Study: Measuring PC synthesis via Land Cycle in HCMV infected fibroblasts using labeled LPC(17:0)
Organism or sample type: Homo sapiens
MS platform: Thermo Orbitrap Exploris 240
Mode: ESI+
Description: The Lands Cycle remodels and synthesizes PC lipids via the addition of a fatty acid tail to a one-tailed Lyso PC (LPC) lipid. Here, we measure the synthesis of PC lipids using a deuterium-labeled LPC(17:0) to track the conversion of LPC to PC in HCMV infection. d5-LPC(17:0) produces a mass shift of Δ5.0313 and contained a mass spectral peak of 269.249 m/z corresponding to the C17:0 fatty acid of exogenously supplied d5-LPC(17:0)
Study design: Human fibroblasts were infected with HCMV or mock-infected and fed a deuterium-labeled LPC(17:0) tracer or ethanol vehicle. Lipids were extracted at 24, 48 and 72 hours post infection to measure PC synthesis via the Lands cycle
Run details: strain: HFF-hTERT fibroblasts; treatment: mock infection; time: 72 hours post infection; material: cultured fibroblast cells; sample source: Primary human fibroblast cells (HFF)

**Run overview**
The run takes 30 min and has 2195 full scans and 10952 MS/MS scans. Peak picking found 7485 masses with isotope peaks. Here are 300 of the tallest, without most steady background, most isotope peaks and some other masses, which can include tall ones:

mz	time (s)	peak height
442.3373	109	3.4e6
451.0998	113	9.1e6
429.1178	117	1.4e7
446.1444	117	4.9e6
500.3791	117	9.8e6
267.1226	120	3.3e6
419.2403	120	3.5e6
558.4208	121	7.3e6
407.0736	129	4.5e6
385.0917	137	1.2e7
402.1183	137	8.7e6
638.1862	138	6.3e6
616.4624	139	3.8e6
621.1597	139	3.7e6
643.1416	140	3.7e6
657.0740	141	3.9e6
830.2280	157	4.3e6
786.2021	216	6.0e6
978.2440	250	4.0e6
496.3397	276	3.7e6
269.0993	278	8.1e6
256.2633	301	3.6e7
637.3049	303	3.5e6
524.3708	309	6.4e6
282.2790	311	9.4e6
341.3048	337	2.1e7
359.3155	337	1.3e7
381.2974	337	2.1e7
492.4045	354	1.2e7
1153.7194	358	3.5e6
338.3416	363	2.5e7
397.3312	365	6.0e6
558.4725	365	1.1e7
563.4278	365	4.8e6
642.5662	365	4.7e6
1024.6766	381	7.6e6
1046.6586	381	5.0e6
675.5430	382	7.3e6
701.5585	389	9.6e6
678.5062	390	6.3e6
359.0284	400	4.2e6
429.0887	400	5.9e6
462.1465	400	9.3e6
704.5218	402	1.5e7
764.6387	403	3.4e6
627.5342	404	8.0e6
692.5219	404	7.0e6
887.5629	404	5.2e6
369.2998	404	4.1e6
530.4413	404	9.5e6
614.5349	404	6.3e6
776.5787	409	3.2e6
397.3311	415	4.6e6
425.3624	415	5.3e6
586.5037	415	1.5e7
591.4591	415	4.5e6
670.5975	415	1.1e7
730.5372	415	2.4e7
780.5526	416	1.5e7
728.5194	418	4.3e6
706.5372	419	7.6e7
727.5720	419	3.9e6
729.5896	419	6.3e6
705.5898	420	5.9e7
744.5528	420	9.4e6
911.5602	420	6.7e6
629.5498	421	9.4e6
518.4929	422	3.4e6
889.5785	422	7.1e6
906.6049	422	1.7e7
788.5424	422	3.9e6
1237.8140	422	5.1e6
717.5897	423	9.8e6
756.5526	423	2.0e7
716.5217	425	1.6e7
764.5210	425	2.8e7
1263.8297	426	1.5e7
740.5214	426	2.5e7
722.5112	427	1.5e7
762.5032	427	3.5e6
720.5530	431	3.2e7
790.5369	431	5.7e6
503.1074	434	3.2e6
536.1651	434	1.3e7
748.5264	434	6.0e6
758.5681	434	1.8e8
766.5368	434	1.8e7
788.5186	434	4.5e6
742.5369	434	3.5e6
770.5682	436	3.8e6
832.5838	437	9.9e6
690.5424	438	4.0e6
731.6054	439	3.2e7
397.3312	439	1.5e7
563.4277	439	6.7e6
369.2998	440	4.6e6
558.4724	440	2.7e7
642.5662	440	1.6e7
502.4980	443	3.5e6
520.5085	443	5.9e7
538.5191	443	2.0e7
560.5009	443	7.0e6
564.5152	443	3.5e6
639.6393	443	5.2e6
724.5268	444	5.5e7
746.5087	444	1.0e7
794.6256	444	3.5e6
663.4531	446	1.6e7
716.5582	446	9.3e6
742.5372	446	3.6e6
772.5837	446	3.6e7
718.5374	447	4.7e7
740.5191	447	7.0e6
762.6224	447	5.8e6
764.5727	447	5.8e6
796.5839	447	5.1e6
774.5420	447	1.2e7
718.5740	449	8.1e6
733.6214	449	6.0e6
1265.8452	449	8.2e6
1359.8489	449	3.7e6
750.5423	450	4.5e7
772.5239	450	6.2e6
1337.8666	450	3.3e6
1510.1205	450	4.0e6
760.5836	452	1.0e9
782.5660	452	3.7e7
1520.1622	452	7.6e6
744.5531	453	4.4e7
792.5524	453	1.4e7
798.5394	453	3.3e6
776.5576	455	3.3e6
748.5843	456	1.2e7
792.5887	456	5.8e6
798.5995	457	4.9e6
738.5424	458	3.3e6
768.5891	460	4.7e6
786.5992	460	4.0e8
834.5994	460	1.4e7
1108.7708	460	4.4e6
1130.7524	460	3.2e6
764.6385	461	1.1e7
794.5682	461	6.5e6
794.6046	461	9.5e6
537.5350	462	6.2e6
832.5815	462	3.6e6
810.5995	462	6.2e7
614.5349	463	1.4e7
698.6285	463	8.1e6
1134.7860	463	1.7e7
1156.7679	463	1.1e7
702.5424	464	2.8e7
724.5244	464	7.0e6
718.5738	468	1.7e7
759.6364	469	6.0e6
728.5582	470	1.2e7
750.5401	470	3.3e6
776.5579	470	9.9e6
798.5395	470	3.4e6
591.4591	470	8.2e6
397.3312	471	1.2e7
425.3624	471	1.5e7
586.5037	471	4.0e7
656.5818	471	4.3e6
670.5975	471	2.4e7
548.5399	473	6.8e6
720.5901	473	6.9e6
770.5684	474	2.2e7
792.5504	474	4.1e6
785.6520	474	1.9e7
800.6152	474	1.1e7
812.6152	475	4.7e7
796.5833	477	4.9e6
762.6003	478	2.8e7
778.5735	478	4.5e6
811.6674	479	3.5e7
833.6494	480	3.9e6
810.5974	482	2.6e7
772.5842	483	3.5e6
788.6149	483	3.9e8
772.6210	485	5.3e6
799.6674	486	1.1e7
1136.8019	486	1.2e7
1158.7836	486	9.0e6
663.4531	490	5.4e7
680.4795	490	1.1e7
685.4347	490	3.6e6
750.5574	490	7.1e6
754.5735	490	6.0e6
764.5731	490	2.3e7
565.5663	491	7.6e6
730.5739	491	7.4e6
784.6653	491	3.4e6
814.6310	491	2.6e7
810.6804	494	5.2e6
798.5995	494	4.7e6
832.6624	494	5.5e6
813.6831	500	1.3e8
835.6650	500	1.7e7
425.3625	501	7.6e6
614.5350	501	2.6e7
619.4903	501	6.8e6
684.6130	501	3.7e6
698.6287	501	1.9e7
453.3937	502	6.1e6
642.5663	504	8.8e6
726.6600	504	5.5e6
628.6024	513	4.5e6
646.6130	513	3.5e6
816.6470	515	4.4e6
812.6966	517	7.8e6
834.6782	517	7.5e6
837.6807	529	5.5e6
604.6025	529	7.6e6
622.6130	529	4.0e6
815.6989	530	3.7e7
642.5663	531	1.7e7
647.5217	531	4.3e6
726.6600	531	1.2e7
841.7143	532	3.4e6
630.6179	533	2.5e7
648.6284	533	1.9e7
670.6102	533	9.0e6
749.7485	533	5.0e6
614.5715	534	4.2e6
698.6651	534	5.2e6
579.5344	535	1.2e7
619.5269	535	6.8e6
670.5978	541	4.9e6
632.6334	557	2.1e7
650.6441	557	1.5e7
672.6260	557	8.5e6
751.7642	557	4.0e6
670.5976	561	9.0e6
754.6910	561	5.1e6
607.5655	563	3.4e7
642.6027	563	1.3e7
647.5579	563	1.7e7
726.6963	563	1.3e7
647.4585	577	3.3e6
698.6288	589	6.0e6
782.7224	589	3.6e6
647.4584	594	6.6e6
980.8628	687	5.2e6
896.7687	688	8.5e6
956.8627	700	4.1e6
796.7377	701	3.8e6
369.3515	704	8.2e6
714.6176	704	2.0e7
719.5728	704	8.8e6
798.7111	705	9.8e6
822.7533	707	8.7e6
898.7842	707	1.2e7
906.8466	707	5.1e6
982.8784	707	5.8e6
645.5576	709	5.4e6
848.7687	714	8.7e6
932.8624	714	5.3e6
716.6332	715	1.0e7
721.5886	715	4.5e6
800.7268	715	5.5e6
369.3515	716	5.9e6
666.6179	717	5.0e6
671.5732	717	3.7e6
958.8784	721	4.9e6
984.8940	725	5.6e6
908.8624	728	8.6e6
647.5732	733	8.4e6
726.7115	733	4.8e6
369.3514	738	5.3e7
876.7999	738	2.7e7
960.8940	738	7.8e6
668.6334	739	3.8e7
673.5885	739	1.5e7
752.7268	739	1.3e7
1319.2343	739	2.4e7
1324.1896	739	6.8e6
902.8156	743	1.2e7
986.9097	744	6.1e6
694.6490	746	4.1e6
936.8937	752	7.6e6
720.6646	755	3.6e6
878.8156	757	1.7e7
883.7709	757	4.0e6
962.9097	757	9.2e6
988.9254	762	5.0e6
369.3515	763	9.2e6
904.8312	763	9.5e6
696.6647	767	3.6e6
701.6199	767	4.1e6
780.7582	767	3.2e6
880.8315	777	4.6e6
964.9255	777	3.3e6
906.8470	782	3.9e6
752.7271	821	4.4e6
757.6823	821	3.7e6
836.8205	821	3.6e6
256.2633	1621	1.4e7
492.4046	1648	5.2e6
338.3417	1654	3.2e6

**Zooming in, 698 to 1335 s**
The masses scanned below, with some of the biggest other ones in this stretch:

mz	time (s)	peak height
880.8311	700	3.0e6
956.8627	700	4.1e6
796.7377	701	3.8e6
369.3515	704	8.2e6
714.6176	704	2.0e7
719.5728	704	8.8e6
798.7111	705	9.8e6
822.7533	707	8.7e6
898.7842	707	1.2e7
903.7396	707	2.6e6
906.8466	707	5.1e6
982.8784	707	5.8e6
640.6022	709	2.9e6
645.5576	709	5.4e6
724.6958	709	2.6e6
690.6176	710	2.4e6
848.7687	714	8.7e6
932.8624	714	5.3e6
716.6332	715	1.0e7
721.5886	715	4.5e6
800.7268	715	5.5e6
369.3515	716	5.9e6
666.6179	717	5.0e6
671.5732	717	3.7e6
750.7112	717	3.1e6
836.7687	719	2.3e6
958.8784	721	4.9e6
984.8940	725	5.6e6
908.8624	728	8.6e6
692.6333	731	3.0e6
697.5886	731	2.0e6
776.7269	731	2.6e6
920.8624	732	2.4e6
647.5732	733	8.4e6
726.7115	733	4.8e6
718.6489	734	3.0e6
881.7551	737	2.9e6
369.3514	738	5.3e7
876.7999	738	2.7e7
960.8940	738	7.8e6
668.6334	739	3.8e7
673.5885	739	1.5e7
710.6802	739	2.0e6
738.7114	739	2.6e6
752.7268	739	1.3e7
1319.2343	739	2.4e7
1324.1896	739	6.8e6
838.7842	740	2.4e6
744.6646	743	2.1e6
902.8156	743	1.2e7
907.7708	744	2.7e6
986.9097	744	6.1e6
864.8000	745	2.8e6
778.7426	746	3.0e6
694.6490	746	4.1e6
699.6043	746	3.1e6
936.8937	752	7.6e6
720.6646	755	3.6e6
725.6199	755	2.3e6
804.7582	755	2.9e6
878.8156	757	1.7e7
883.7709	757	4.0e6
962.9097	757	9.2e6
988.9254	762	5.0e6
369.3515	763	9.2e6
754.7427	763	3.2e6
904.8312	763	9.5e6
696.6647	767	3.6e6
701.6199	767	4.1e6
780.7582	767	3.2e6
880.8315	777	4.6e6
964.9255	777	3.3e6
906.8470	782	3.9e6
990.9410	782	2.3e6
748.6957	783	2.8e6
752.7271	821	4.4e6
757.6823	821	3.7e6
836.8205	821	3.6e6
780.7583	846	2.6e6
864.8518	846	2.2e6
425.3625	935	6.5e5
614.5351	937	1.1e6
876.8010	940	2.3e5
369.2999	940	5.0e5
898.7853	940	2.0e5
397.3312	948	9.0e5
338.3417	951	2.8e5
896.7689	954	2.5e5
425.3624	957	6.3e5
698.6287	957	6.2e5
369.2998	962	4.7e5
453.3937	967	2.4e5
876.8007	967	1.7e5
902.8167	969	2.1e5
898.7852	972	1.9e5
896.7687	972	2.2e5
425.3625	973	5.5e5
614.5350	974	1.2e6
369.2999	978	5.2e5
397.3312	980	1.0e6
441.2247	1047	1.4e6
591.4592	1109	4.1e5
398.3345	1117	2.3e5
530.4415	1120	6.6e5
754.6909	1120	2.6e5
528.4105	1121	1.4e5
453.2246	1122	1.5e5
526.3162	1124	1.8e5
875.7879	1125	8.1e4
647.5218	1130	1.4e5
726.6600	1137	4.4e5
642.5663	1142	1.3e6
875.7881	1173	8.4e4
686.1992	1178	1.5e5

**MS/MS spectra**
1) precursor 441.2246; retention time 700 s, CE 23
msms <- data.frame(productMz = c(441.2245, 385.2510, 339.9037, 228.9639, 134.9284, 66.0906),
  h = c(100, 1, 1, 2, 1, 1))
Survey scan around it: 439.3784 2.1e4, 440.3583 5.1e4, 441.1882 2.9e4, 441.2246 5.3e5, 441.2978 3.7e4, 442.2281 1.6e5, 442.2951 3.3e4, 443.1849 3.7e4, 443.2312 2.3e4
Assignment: Ion formula probably C24H34NaO6+. Another ion of the same compound would help confirm this.

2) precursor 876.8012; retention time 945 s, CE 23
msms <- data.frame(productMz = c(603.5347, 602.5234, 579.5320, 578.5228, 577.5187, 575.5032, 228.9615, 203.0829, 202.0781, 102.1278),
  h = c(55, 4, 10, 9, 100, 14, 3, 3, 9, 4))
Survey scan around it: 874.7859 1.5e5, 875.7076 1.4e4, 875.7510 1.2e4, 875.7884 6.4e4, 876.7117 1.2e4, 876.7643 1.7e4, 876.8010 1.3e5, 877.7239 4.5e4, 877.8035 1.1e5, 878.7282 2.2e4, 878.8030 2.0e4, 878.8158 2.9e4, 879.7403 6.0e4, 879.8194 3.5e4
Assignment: Lipid: TG 52:2 (C55H102O6, [M+NH4]+).
Peak assignments:
- 575.5032 C37H67O4+
- 577.5187 C37H69O4+
- 603.5347 C39H71O4+

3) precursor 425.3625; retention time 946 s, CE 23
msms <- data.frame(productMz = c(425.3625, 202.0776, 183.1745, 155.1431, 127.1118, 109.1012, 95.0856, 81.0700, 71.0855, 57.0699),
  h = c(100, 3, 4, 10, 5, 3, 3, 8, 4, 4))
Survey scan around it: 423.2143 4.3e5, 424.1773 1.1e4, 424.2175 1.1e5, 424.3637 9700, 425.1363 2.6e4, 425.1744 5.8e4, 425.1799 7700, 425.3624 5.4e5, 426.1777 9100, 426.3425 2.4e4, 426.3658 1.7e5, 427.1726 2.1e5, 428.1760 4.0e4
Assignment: The ion is C26H49O4+. May be an in-source fragment.
Peak assignments:
- 57.0699 C4H9+
- 71.0855 C5H11+
- 81.0700 C6H9+
- 95.0856 C7H11+
- 109.1012 C8H13+
- 127.1118 C8H15O+
- 155.1431 C10H19O+
- 183.1745 C12H23O+
- 425.3625 precursor

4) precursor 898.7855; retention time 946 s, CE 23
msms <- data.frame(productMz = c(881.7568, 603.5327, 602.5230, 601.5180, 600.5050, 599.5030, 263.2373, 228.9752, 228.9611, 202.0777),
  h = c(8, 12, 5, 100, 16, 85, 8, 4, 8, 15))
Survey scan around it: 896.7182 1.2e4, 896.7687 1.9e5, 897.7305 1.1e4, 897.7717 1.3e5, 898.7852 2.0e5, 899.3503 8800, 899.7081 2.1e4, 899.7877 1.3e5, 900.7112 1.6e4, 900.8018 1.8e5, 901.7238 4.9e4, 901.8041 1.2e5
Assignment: Lipid: TG 54:5 (C57H100O6, [M+NH4]+).
Peak assignments:
- 202.0777 C16H10+•
- 263.2373 C18H31O+
- 599.5030 C39H67O4+
- 601.5180 C39H69O4+
- 603.5327 C39H71O4+
- 881.7568 C57H101O6+ loss of NH3

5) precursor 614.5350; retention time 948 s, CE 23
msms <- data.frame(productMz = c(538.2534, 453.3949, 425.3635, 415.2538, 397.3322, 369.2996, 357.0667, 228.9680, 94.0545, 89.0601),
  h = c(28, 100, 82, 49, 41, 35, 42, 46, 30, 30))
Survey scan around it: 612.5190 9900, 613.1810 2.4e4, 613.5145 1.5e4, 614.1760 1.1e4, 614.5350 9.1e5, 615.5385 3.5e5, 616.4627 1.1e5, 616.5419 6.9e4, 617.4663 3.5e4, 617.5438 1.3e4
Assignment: Ion formula probably C36H72NO6+.
Peak assignments:
- 369.2996 C22H41O4+
- 397.3322 C24H45O4+
- 425.3635 C26H49O4+ loss of C10H23NO2
- 453.3949 C28H53O4+ loss of C8H19NO2

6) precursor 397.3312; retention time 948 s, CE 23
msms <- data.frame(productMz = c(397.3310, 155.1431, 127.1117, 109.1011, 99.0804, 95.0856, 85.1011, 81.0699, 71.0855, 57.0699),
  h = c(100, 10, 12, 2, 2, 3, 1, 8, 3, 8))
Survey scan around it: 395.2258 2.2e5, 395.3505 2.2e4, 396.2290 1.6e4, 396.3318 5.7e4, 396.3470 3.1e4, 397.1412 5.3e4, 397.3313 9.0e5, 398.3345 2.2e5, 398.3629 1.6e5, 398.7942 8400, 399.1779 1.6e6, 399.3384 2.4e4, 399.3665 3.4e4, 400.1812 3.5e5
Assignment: The ion is C24H45O4+. Class: Fatty Acyls. May be an in-source fragment.
Peak assignments:
- 57.0699 C4H9+
- 71.0855 C5H11+
- 81.0699 C6H9+
- 85.1011 C6H13+
- 95.0856 C7H11+
- 99.0804 C6H11O+
- 109.1011 C8H13+
- 127.1117 C8H15O+
- 155.1431 C10H19O+
- 397.3310 precursor

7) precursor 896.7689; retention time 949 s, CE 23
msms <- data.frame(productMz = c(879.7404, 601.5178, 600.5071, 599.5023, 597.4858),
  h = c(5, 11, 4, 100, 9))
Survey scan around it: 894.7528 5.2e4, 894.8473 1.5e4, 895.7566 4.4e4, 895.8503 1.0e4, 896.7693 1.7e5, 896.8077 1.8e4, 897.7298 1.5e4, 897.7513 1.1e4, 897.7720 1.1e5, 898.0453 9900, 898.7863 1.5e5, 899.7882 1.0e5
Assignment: [M+NH4]+ of TG 54:6, C57H98O6 (rule-based lipid annotation).
Peak assignments:
- 597.4858 C39H65O4+
- 599.5023 C39H67O4+
- 601.5178 C39H69O4+

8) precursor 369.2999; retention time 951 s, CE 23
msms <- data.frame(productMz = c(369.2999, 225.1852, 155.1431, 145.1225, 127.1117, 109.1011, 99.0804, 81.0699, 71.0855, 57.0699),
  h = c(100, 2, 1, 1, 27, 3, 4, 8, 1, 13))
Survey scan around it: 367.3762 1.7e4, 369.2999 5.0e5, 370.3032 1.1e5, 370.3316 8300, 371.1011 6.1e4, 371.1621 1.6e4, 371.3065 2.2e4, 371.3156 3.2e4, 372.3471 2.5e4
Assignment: The ion is C22H41O4+. Class: Fatty Acyls.
Peak assignments:
- 57.0699 C4H9+
- 71.0855 C5H11+
- 81.0699 C6H9+
- 99.0804 C6H11O+
- 109.1011 C8H13+
- 127.1117 C8H15O+
- 145.1225 C8H17O2+
- 155.1431 C10H19O+
- 225.1852 C14H25O2+ loss of C8H16O2
- 369.2999 precursor

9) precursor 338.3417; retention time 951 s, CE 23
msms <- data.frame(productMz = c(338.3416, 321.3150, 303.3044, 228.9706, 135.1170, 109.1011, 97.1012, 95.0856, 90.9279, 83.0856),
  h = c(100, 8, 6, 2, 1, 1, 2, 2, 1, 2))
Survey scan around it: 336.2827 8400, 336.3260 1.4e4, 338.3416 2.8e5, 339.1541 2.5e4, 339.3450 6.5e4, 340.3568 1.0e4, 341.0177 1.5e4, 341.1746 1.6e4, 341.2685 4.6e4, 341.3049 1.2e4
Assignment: The ion is C22H44NO+.
Peak assignments:
- 83.0856 C6H11+
- 95.0856 C7H11+
- 97.1012 C7H13+
- 109.1011 C8H13+
- 135.1170 C10H15+
- 303.3044 C22H39+ loss of H2O + NH3
- 321.3150 C22H41O+ loss of NH3
- 338.3416 precursor

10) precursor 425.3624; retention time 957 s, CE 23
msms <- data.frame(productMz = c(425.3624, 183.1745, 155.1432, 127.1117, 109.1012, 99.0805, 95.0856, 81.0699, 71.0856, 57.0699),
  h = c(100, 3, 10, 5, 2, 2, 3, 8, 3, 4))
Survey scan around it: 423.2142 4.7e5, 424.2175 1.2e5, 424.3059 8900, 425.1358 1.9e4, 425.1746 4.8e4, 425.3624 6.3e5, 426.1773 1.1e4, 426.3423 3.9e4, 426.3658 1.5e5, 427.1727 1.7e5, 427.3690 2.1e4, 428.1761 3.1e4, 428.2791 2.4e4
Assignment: The ion is C26H49O4+. May be an in-source fragment.
Peak assignments:
- 57.0699 C4H9+
- 71.0856 C5H11+
- 81.0699 C6H9+
- 95.0856 C7H11+
- 99.0805 C6H11O+
- 109.1012 C8H13+
- 127.1117 C8H15O+
- 155.1432 C10H19O+
- 183.1745 C12H23O+
- 425.3624 precursor

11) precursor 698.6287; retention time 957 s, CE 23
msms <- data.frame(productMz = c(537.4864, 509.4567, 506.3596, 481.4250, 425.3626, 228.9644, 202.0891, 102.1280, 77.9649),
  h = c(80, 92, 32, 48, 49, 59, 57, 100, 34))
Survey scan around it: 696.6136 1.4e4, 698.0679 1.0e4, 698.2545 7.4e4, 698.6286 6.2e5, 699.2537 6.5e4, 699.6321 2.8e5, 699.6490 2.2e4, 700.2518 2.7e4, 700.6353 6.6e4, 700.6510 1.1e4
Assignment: The ion is C42H84NO6+. Class: Glycerolipids.
Peak assignments:
- 425.3626 C26H49O4+
- 481.4250 C30H57O4+
- 509.4567 C32H61O4+ loss of C10H23NO2
- 537.4864 C34H65O4+ loss of C8H19NO2

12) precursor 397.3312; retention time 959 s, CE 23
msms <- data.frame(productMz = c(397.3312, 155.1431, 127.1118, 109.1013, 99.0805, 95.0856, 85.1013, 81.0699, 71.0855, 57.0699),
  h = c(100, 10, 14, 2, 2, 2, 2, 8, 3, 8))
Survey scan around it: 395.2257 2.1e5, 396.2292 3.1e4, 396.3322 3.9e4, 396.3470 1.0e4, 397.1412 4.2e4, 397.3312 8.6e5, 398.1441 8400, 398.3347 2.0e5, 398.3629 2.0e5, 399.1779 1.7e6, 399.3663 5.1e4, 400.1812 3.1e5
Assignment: The ion is C24H45O4+. Class: Fatty Acyls.
Peak assignments:
- 57.0699 C4H9+
- 71.0855 C5H11+
- 81.0699 C6H9+
- 85.1013 C6H13+
- 95.0856 C7H11+
- 99.0805 C6H11O+
- 109.1013 C8H13+
- 127.1118 C8H15O+
- 155.1431 C10H19O+
- 397.3312 precursor

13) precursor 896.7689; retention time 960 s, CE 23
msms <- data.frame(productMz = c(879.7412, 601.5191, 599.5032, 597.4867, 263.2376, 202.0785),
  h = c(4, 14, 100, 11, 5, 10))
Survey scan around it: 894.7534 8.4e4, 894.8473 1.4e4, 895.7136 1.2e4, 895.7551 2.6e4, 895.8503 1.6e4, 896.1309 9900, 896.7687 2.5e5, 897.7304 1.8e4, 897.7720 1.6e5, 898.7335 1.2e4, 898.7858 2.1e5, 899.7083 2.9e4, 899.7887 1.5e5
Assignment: Level 3: TG 54:6 | C57H98O6 | [M+NH4]+.
Peak assignments:
- 263.2376 C18H31O+
- 597.4867 C39H65O4+
- 599.5032 C39H67O4+
- 601.5191 C39H69O4+

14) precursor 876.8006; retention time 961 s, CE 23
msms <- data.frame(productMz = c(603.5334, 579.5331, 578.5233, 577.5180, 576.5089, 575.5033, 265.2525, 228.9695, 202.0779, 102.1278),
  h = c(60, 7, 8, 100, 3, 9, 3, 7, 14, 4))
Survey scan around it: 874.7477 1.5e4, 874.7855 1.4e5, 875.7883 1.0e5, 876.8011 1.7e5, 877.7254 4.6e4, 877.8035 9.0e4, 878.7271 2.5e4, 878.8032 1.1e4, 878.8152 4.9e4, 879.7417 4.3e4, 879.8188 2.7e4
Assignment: [M+NH4]+ of TG 52:2, C55H102O6 (rule-based lipid annotation).
Peak assignments:
- 575.5033 C37H67O4+
- 577.5180 C37H69O4+
- 579.5331 C37H71O4+
- 603.5334 C39H71O4+

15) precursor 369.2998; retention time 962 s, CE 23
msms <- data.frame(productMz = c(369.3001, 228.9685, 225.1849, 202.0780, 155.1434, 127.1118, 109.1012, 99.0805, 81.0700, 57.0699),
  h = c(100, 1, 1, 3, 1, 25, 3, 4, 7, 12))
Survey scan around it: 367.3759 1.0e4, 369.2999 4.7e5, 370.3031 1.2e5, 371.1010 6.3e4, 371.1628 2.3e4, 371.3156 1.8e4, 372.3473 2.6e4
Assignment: The ion is C22H41O4+. Class: Fatty Acyls.
Peak assignments:
- 57.0699 C4H9+
- 81.0700 C6H9+
- 99.0805 C6H11O+
- 109.1012 C8H13+
- 127.1118 C8H15O+
- 155.1434 C10H19O+
- 225.1849 C14H25O2+ loss of C8H16O2
- 369.3001 precursor

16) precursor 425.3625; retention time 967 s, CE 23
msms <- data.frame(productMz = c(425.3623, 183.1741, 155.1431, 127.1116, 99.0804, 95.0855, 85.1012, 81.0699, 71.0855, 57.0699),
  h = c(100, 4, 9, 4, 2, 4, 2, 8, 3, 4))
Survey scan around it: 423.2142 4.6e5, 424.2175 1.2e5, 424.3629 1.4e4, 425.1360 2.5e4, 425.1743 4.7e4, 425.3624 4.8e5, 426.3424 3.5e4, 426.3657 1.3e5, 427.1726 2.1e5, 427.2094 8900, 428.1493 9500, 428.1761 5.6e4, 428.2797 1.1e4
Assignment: The ion is C26H49O4+.
Peak assignments:
- 57.0699 C4H9+
- 71.0855 C5H11+
- 81.0699 C6H9+
- 85.1012 C6H13+
- 95.0855 C7H11+
- 99.0804 C6H11O+
- 127.1116 C8H15O+
- 155.1431 C10H19O+
- 183.1741 C12H23O+
- 425.3623 precursor

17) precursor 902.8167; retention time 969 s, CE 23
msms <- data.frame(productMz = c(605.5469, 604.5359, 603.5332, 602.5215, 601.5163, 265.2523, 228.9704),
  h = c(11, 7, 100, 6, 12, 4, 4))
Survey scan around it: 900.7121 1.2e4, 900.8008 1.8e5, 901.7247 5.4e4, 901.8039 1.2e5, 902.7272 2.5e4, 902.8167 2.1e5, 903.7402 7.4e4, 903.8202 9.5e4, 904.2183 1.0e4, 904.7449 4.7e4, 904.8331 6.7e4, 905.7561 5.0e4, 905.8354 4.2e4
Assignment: [M+NH4]+ of TG 54:3, C57H104O6 (rule-based lipid annotation).
Peak assignments:
- 603.5332 C39H71O4+

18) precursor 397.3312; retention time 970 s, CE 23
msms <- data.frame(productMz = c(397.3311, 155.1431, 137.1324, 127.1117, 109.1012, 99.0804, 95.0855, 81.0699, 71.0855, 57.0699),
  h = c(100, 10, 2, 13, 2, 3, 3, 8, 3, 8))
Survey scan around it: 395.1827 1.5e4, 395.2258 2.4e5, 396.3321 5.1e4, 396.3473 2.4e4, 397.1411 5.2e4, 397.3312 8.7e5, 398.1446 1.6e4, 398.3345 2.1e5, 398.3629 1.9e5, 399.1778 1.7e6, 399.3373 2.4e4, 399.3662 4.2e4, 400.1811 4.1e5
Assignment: The ion is C24H45O4+. Class: Fatty Acyls. May be an in-source fragment.
Peak assignments:
- 57.0699 C4H9+
- 71.0855 C5H11+
- 81.0699 C6H9+
- 95.0855 C7H11+
- 99.0804 C6H11O+
- 109.1012 C8H13+
- 127.1117 C8H15O+
- 137.1324 C10H17+
- 155.1431 C10H19O+
- 397.3311 precursor

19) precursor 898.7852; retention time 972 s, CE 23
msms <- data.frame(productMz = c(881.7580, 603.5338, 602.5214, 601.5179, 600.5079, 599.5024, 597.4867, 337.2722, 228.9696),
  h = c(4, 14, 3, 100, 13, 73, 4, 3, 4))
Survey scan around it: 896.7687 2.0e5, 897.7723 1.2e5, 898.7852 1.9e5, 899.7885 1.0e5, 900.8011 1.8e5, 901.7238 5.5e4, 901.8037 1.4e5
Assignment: Lipid: TG 54:5 (C57H100O6, [M+NH4]+).
Peak assignments:
- 597.4867 C39H65O4+
- 599.5024 C39H67O4+
- 601.5179 C39H69O4+
- 603.5338 C39H71O4+
- 881.7580 C57H101O6+ loss of NH3

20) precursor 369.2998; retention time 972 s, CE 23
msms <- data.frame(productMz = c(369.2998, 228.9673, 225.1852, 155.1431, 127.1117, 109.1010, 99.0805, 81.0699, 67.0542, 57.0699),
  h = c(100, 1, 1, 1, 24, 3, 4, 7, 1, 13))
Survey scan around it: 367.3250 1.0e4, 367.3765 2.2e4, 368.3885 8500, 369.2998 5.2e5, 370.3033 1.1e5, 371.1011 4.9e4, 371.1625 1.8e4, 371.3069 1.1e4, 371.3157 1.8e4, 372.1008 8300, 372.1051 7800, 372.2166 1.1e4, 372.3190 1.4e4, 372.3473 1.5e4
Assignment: The ion is C22H41O4+. Class: Fatty Acyls.
Peak assignments:
- 57.0699 C4H9+
- 67.0542 C5H7+
- 81.0699 C6H9+
- 99.0805 C6H11O+
- 109.1010 C8H13+
- 127.1117 C8H15O+
- 155.1431 C10H19O+
- 225.1852 C14H25O2+ loss of C8H16O2
- 369.2998 precursor

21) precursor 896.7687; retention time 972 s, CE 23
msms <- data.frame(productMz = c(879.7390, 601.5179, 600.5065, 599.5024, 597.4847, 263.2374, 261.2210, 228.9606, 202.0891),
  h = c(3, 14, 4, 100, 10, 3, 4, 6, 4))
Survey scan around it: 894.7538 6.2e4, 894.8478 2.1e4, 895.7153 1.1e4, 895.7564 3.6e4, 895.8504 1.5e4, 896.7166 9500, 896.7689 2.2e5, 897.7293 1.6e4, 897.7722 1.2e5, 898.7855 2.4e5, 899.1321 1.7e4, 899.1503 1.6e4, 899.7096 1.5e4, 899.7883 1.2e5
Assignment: [M+NH4]+ of TG 54:6, C57H98O6 (rule-based lipid annotation).
Peak assignments:
- 599.5024 C39H67O4+
- 601.5179 C39H69O4+

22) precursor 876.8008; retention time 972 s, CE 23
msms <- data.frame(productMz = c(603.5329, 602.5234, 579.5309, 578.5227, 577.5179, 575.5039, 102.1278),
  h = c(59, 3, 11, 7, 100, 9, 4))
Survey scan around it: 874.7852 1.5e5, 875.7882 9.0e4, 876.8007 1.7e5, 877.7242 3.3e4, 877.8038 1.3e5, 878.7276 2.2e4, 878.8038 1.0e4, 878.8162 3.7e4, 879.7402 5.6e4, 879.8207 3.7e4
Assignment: [M+NH4]+ of TG 52:2, C55H102O6 (rule-based lipid annotation).
Peak assignments:
- 102.1278 C6H16N+
- 575.5039 C37H67O4+
- 577.5179 C37H69O4+
- 603.5329 C39H71O4+

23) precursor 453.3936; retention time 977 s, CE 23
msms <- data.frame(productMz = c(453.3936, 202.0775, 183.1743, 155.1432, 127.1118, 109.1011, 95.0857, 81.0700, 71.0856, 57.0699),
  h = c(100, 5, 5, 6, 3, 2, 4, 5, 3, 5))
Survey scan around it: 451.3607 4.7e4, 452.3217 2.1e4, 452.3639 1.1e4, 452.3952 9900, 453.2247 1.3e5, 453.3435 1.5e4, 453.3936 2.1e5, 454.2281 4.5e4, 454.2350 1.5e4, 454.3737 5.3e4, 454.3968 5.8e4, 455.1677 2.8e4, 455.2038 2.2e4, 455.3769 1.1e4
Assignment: The ion is C28H53O4+. May be an in-source fragment.
Peak assignments:
- 57.0699 C4H9+
- 71.0856 C5H11+
- 81.0700 C6H9+
- 95.0857 C7H11+
- 109.1011 C8H13+
- 127.1118 C8H15O+
- 155.1432 C10H19O+
- 183.1743 C12H23O+
- 453.3936 precursor

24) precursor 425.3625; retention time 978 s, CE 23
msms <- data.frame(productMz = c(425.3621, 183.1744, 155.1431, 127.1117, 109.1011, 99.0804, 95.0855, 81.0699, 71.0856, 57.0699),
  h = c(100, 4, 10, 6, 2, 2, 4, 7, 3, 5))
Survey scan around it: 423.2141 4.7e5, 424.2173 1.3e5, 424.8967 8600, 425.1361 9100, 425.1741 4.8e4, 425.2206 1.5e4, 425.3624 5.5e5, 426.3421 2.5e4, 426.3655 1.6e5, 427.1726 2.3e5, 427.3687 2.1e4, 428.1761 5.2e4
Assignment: The ion is C26H49O4+. May be an in-source fragment.
Peak assignments:
- 57.0699 C4H9+
- 71.0856 C5H11+
- 81.0699 C6H9+
- 95.0855 C7H11+
- 99.0804 C6H11O+
- 109.1011 C8H13+
- 127.1117 C8H15O+
- 155.1431 C10H19O+
- 183.1744 C12H23O+
- 425.3621 precursor

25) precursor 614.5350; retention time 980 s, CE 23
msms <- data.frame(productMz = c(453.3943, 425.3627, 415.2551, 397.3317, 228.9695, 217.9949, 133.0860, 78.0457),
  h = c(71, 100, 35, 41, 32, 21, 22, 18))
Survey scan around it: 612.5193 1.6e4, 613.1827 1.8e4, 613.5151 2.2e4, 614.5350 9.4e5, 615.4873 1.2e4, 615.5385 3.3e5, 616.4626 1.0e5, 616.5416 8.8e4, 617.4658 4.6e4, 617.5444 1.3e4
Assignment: Ion formula probably C36H72NO6+.
Peak assignments:
- 78.0457 C6H6+•
- 397.3317 C24H45O4+
- 425.3627 C26H49O4+ loss of C10H23NO2
- 453.3943 C28H53O4+ loss of C8H19NO2

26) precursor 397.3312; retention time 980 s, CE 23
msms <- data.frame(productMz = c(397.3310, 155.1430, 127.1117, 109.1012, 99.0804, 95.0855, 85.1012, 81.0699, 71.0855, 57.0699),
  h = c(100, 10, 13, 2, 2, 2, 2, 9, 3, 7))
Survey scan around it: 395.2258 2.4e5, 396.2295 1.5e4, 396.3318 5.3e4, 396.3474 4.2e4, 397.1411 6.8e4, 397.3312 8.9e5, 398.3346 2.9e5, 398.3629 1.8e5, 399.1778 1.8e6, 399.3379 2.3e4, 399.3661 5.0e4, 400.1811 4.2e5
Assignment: The ion is C24H45O4+. Class: Fatty Acyls. May be an in-source fragment.
Peak assignments:
- 57.0699 C4H9+
- 71.0855 C5H11+
- 81.0699 C6H9+
- 85.1012 C6H13+
- 95.0855 C7H11+
- 99.0804 C6H11O+
- 109.1012 C8H13+
- 127.1117 C8H15O+
- 155.1430 C10H19O+
- 397.3310 precursor

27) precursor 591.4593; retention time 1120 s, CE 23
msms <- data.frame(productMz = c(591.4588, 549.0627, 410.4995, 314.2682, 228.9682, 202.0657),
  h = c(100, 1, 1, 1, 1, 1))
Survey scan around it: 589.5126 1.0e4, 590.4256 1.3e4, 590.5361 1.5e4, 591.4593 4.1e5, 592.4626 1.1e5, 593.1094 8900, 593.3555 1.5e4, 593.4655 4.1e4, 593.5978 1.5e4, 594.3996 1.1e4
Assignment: Ion formula probably C34H64NaO6+. This scan alone may not settle the call.

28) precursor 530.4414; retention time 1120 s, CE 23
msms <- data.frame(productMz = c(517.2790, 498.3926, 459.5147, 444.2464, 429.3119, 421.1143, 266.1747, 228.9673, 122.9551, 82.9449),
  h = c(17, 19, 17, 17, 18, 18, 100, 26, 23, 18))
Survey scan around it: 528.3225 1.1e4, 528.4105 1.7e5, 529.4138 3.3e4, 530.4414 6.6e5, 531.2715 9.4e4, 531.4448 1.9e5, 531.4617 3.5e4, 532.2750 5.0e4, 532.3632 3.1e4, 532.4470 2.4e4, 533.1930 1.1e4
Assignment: The ion is C30H60NO6+. This scan alone may not settle the call. Much of the strong signal is not assigned to this ion.

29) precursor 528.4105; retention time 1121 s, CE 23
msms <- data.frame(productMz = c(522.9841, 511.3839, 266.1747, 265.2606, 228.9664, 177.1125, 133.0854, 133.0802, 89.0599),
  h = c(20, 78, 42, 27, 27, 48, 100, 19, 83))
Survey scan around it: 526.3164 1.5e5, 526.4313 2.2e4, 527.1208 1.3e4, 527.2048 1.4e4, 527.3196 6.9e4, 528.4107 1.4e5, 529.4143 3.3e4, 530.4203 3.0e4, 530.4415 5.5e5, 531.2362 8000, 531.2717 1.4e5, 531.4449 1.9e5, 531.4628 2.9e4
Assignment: The ion is C26H58NO9+. Class: Organooxygen compounds.
Peak assignments:
- 89.0599 C4H9O2+
- 133.0854 C6H13O3+
- 177.1125 C8H17O4+
- 266.1747 C15H24NO3+
- 511.3839 C26H55O9+ loss of NH3

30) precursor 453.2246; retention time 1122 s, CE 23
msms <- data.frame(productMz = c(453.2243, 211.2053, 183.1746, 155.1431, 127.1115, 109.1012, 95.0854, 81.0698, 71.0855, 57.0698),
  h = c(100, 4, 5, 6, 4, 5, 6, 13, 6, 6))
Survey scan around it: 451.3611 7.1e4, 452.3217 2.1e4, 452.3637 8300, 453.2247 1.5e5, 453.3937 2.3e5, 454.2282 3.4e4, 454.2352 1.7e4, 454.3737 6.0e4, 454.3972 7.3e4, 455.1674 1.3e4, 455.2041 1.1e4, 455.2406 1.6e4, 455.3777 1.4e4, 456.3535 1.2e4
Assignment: Ion formula probably C25H34NaO6+. Another ion of the same compound would help confirm this. The spectrum may be mixed.
Peak assignments:
- 57.0698 C4H9+
- 71.0855 C5H11+
- 81.0698 C6H9+
- 95.0854 C7H11+
- 109.1012 C8H13+
- 127.1115 C8H15O+
- 155.1431 C10H19O+
- 183.1746 C12H23O+
- 211.2053 C14H27O+
- 453.2243 precursor

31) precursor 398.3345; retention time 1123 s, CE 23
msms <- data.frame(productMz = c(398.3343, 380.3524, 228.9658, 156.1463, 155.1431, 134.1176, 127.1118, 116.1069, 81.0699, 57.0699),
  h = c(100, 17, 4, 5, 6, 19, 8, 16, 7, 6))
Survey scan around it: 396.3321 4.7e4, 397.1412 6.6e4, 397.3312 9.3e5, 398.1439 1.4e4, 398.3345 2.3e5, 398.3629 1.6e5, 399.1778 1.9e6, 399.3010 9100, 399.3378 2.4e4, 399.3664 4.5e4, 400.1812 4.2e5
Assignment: The ion is C24H45O4+. The selected precursor is its M+1 isotope peak.

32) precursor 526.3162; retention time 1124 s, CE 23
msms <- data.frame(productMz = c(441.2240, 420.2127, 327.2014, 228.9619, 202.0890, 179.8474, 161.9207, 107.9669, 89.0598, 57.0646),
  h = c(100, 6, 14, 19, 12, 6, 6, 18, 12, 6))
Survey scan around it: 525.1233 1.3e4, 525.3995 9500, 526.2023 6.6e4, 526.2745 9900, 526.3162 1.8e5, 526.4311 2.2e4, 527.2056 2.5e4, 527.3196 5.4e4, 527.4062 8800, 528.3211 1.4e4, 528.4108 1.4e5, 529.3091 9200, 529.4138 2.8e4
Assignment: Formula: undetermined. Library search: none.

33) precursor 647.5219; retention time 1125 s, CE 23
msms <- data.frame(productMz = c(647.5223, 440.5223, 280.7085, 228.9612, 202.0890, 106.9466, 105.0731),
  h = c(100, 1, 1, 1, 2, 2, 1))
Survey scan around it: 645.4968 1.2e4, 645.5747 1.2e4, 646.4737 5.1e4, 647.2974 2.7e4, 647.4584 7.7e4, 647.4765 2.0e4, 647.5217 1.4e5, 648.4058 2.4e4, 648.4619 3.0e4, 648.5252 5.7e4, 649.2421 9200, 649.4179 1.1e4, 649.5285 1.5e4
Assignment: The ion is C38H72NaO6+. Another ion of the same compound would help confirm this.

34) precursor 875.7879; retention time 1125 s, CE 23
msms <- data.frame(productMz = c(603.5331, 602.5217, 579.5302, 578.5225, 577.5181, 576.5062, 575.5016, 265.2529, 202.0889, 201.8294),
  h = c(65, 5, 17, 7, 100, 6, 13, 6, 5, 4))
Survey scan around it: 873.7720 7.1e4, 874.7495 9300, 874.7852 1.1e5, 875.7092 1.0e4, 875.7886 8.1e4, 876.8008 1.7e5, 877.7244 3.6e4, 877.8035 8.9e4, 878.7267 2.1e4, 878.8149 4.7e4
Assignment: Ion formula probably C55H104NO6+.

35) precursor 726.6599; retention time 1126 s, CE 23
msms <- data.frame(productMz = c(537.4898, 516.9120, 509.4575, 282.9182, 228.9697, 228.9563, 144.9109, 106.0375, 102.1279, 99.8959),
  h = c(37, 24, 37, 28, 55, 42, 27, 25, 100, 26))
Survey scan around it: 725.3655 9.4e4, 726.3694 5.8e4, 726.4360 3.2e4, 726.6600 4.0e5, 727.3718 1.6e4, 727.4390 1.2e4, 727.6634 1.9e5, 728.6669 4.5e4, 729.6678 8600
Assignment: The ion is C44H88NO6+.

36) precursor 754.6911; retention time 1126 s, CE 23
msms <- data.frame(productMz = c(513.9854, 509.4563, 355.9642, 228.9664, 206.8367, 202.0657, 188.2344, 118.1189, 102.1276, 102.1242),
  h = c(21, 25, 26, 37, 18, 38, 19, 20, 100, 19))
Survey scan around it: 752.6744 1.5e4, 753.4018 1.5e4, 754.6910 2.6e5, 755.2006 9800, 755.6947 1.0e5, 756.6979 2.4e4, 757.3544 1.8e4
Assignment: The ion is C46H92NO6+.

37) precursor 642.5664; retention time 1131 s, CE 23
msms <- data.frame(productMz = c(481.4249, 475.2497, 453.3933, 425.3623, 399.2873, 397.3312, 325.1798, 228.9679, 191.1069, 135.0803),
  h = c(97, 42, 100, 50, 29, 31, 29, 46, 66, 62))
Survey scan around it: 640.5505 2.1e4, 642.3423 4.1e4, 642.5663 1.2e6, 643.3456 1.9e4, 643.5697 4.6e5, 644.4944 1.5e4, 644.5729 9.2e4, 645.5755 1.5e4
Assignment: Ion formula probably C38H76NO6+.
Peak assignments:
- 135.0803 C9H11O+
- 191.1069 C12H15O2+
- 397.3312 C24H45O4+
- 425.3623 C26H49O4+
- 453.3933 C28H53O4+ loss of C10H23NO2
- 481.4249 C30H57O4+ loss of C8H19NO2

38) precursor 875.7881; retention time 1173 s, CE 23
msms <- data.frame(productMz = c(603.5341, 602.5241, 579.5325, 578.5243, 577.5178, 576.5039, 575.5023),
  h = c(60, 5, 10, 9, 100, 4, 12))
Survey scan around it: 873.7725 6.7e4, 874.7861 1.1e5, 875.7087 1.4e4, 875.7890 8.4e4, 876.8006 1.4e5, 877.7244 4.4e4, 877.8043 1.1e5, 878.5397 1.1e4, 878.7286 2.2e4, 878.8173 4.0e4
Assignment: Ion formula probably C55H104NO6+.

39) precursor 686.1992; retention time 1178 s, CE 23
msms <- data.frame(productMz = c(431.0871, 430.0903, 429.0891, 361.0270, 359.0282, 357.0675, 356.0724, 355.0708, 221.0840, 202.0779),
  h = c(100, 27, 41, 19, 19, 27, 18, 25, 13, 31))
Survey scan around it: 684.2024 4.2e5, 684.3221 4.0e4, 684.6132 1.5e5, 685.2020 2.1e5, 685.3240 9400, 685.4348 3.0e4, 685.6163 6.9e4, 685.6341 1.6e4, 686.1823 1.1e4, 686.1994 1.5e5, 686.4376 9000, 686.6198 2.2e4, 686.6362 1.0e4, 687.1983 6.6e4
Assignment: Formula: undetermined. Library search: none.

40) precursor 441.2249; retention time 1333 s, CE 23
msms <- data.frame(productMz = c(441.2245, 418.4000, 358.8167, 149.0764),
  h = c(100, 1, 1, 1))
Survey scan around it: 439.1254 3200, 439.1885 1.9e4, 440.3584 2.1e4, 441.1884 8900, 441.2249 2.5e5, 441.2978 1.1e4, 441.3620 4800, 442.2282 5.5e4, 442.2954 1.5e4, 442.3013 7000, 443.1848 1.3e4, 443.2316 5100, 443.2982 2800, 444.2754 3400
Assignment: Ion formula probably C24H34NaO6+. This scan alone may not settle the call.

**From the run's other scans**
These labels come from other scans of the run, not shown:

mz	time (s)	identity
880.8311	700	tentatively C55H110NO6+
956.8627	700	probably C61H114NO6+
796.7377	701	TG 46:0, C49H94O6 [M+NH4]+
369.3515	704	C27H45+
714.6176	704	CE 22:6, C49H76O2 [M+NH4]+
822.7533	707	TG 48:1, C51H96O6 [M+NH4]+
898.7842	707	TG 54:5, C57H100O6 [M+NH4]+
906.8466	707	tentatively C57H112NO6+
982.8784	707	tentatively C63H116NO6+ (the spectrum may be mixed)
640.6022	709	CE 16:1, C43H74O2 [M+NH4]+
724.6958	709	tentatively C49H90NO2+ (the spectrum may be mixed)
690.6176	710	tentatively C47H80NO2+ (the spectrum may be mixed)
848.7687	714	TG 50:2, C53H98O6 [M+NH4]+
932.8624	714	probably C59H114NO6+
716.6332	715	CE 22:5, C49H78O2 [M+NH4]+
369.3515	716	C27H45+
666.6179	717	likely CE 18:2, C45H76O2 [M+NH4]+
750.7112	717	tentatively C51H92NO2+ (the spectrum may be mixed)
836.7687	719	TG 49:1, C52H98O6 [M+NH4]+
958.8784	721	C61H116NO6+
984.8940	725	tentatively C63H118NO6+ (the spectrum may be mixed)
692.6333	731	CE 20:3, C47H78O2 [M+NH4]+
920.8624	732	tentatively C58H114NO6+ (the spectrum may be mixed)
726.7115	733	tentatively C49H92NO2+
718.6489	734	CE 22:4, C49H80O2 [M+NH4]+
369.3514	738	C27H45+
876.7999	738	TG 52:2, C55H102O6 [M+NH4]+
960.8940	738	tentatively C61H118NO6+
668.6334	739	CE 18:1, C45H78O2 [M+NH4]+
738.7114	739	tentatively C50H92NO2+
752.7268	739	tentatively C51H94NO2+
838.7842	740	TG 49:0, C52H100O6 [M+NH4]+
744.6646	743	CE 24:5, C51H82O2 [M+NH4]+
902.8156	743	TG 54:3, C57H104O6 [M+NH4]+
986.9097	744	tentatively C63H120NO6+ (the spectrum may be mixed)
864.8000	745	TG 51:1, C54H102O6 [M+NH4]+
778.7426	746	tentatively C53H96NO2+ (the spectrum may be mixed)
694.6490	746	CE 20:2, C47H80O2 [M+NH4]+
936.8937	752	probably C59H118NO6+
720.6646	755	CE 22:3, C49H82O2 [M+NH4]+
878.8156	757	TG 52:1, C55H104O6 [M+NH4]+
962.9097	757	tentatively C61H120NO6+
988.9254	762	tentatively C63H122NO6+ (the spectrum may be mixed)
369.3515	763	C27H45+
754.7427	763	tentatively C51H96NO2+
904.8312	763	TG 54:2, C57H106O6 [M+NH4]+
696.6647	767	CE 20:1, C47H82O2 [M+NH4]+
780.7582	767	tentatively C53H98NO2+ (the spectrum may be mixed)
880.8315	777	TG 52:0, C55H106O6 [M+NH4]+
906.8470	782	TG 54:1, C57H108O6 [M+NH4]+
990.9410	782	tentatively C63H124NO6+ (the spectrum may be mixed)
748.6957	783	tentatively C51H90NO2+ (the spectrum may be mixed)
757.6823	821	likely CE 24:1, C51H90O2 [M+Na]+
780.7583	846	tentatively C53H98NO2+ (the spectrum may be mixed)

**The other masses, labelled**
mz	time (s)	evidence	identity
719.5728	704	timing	probably [M+Na]+ of the molecule that gives 714.6176 (CE 22:6)
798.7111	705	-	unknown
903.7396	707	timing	probably [M+Na]+ of the molecule that gives 898.7842 (TG 54:5)
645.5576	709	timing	probably [M+Na]+ of the molecule that gives 640.6022 (CE 16:1)
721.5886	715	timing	probably [M+Na]+ of the molecule that gives 716.6332 (CE 22:5)
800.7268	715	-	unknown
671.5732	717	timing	probably [M+Na]+ of the molecule that gives 666.6179 (likely CE 18:2)
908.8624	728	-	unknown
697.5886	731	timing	probably [M+Na]+ of the molecule that gives 692.6333 (CE 20:3)
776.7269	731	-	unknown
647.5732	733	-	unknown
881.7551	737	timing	probably [M+Na]+ of the molecule that gives 876.7999 (TG 52:2)
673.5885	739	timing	probably [M+Na]+ of the molecule that gives 668.6334 (CE 18:1)
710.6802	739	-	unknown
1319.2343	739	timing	probably [2M+NH4]+ of the molecule that gives 668.6334 (CE 18:1)
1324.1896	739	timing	probably [2M+Na]+ of the molecule that gives 668.6334 (CE 18:1)
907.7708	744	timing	probably [M+Na]+ of the molecule that gives 902.8156 (TG 54:3)
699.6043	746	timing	probably [M+Na]+ of the molecule that gives 694.6490 (CE 20:2)
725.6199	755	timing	probably [M+Na]+ of the molecule that gives 720.6646 (CE 22:3)
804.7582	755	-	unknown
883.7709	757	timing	probably [M+Na]+ of the molecule that gives 878.8156 (TG 52:1)
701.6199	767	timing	probably [M+Na]+ of the molecule that gives 696.6647 (CE 20:1)
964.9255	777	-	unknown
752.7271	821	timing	probably [M+NH4]+ of the molecule that gives 757.6823 (likely CE 24:1)
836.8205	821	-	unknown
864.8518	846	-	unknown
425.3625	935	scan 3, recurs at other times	C26H49O4+ (perhaps background, or a peak's tail)
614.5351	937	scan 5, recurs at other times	tentatively C36H72NO6+ (perhaps background, or a peak's tail)
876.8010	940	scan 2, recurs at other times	TG 52:2, C55H102O6 [M+NH4]+ (perhaps background, or a peak's tail)
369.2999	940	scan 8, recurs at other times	C22H41O4+ (perhaps background, or a peak's tail)
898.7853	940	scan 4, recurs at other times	TG 54:5, C57H100O6 [M+NH4]+ (perhaps background, or a peak's tail)
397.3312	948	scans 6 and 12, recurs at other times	C24H45O4+ (perhaps background, or a peak's tail)
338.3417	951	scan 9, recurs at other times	C22H44NO+ (perhaps background, or a peak's tail)
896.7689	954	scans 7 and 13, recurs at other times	TG 54:6, C57H98O6 [M+NH4]+ (perhaps background, or a peak's tail)
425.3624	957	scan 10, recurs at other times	C26H49O4+ (perhaps background, or a peak's tail)
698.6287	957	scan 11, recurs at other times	C42H84NO6+ (perhaps background, or a peak's tail)
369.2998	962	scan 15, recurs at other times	C22H41O4+ (perhaps background, or a peak's tail)
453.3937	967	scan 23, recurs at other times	C28H53O4+ (perhaps background, or a peak's tail)
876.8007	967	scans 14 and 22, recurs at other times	TG 52:2, C55H102O6 [M+NH4]+ (perhaps background, or a peak's tail)
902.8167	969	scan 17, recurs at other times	TG 54:3, C57H104O6 [M+NH4]+ (perhaps background, or a peak's tail)
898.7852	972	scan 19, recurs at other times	TG 54:5, C57H100O6 [M+NH4]+ (perhaps background, or a peak's tail)
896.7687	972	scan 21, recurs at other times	TG 54:6, C57H98O6 [M+NH4]+ (perhaps background, or a peak's tail)
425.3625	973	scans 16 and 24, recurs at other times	C26H49O4+ (perhaps background, or a peak's tail)
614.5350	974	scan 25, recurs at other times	tentatively C36H72NO6+ (perhaps background, or a peak's tail)
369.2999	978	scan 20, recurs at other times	C22H41O4+ (perhaps background, or a peak's tail)
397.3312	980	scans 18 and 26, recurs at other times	C24H45O4+ (perhaps background, or a peak's tail)
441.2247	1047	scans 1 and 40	tentatively C24H34NaO6+
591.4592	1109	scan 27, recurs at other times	tentatively C34H64NaO6+ (perhaps background, or a peak's tail)
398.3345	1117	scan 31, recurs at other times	perhaps an isotope peak of C24H45O4+ (perhaps background, or a peak's tail)
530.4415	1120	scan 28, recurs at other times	probably C30H60NO6+ (the spectrum may be mixed) (perhaps background, or a peak's tail)
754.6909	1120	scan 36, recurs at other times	probably C46H92NO6+ (perhaps background, or a peak's tail)
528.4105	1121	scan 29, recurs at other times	C26H58NO9+ (perhaps background, or a peak's tail)
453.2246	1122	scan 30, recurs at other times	tentatively C25H34NaO6+ (the spectrum may be mixed) (perhaps background, or a peak's tail)
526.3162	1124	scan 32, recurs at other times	unknown (perhaps background, or a peak's tail)
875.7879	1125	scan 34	perhaps an isotope peak of C55H104NO6+
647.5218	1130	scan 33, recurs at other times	probably C38H72NaO6+ (perhaps background, or a peak's tail)
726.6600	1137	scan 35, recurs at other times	probably C44H88NO6+ (perhaps background, or a peak's tail)
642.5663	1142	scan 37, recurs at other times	tentatively C38H76NO6+ (perhaps background, or a peak's tail)
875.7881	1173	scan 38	perhaps an isotope peak of C55H104NO6+
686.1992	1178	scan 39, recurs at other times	unknown (perhaps background, or a peak's tail)

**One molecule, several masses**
- At 704 s, 2 masses probably come from one molecule, CE 22:6 (C49H76O2): 714.6176 [M+NH4]+ and 719.5728 [M+Na]+.
- At 707 s, 2 masses probably come from one molecule, TG 54:5 (C57H100O6): 898.7842 [M+NH4]+ and 903.7396 [M+Na]+.
- At 709 s, 2 masses probably come from one molecule, CE 16:1 (C43H74O2): 640.6022 [M+NH4]+ and 645.5576 [M+Na]+.
- At 715 s, 2 masses probably come from one molecule, CE 22:5 (C49H78O2): 716.6332 [M+NH4]+ and 721.5886 [M+Na]+.
- At 717 s, 2 masses probably come from one molecule, likely CE 18:2 (C45H76O2): 666.6179 [M+NH4]+ and 671.5732 [M+Na]+.
- At 731 s, 2 masses probably come from one molecule, CE 20:3 (C47H78O2): 692.6333 [M+NH4]+ and 697.5886 [M+Na]+.
- At 738 s, 2 masses probably come from one molecule, TG 52:2 (C55H102O6): 876.7999 [M+NH4]+ and 881.7551 [M+Na]+.
- At 739 s, 4 masses probably come from one molecule, CE 18:1 (C45H78O2): 668.6334 [M+NH4]+, 673.5885 [M+Na]+, 1324.1896 [2M+Na]+ and 1319.2343 [2M+NH4]+.
- At 743 s, 2 masses probably come from one molecule, TG 54:3 (C57H104O6): 902.8156 [M+NH4]+ and 907.7708 [M+Na]+.
- At 746 s, 2 masses probably come from one molecule, CE 20:2 (C47H80O2): 694.6490 [M+NH4]+ and 699.6043 [M+Na]+.
- At 755 s, 2 masses probably come from one molecule, CE 22:3 (C49H82O2): 720.6646 [M+NH4]+ and 725.6199 [M+Na]+.
- At 757 s, 2 masses probably come from one molecule, TG 52:1 (C55H104O6): 878.8156 [M+NH4]+ and 883.7709 [M+Na]+.
- At 767 s, 2 masses probably come from one molecule, CE 20:1 (C47H82O2): 696.6647 [M+NH4]+ and 701.6199 [M+Na]+.
- At 821 s, 2 masses probably come from one molecule, likely CE 24:1 (C51H90O2): 757.6823 [M+Na]+ and 752.7271 [M+NH4]+.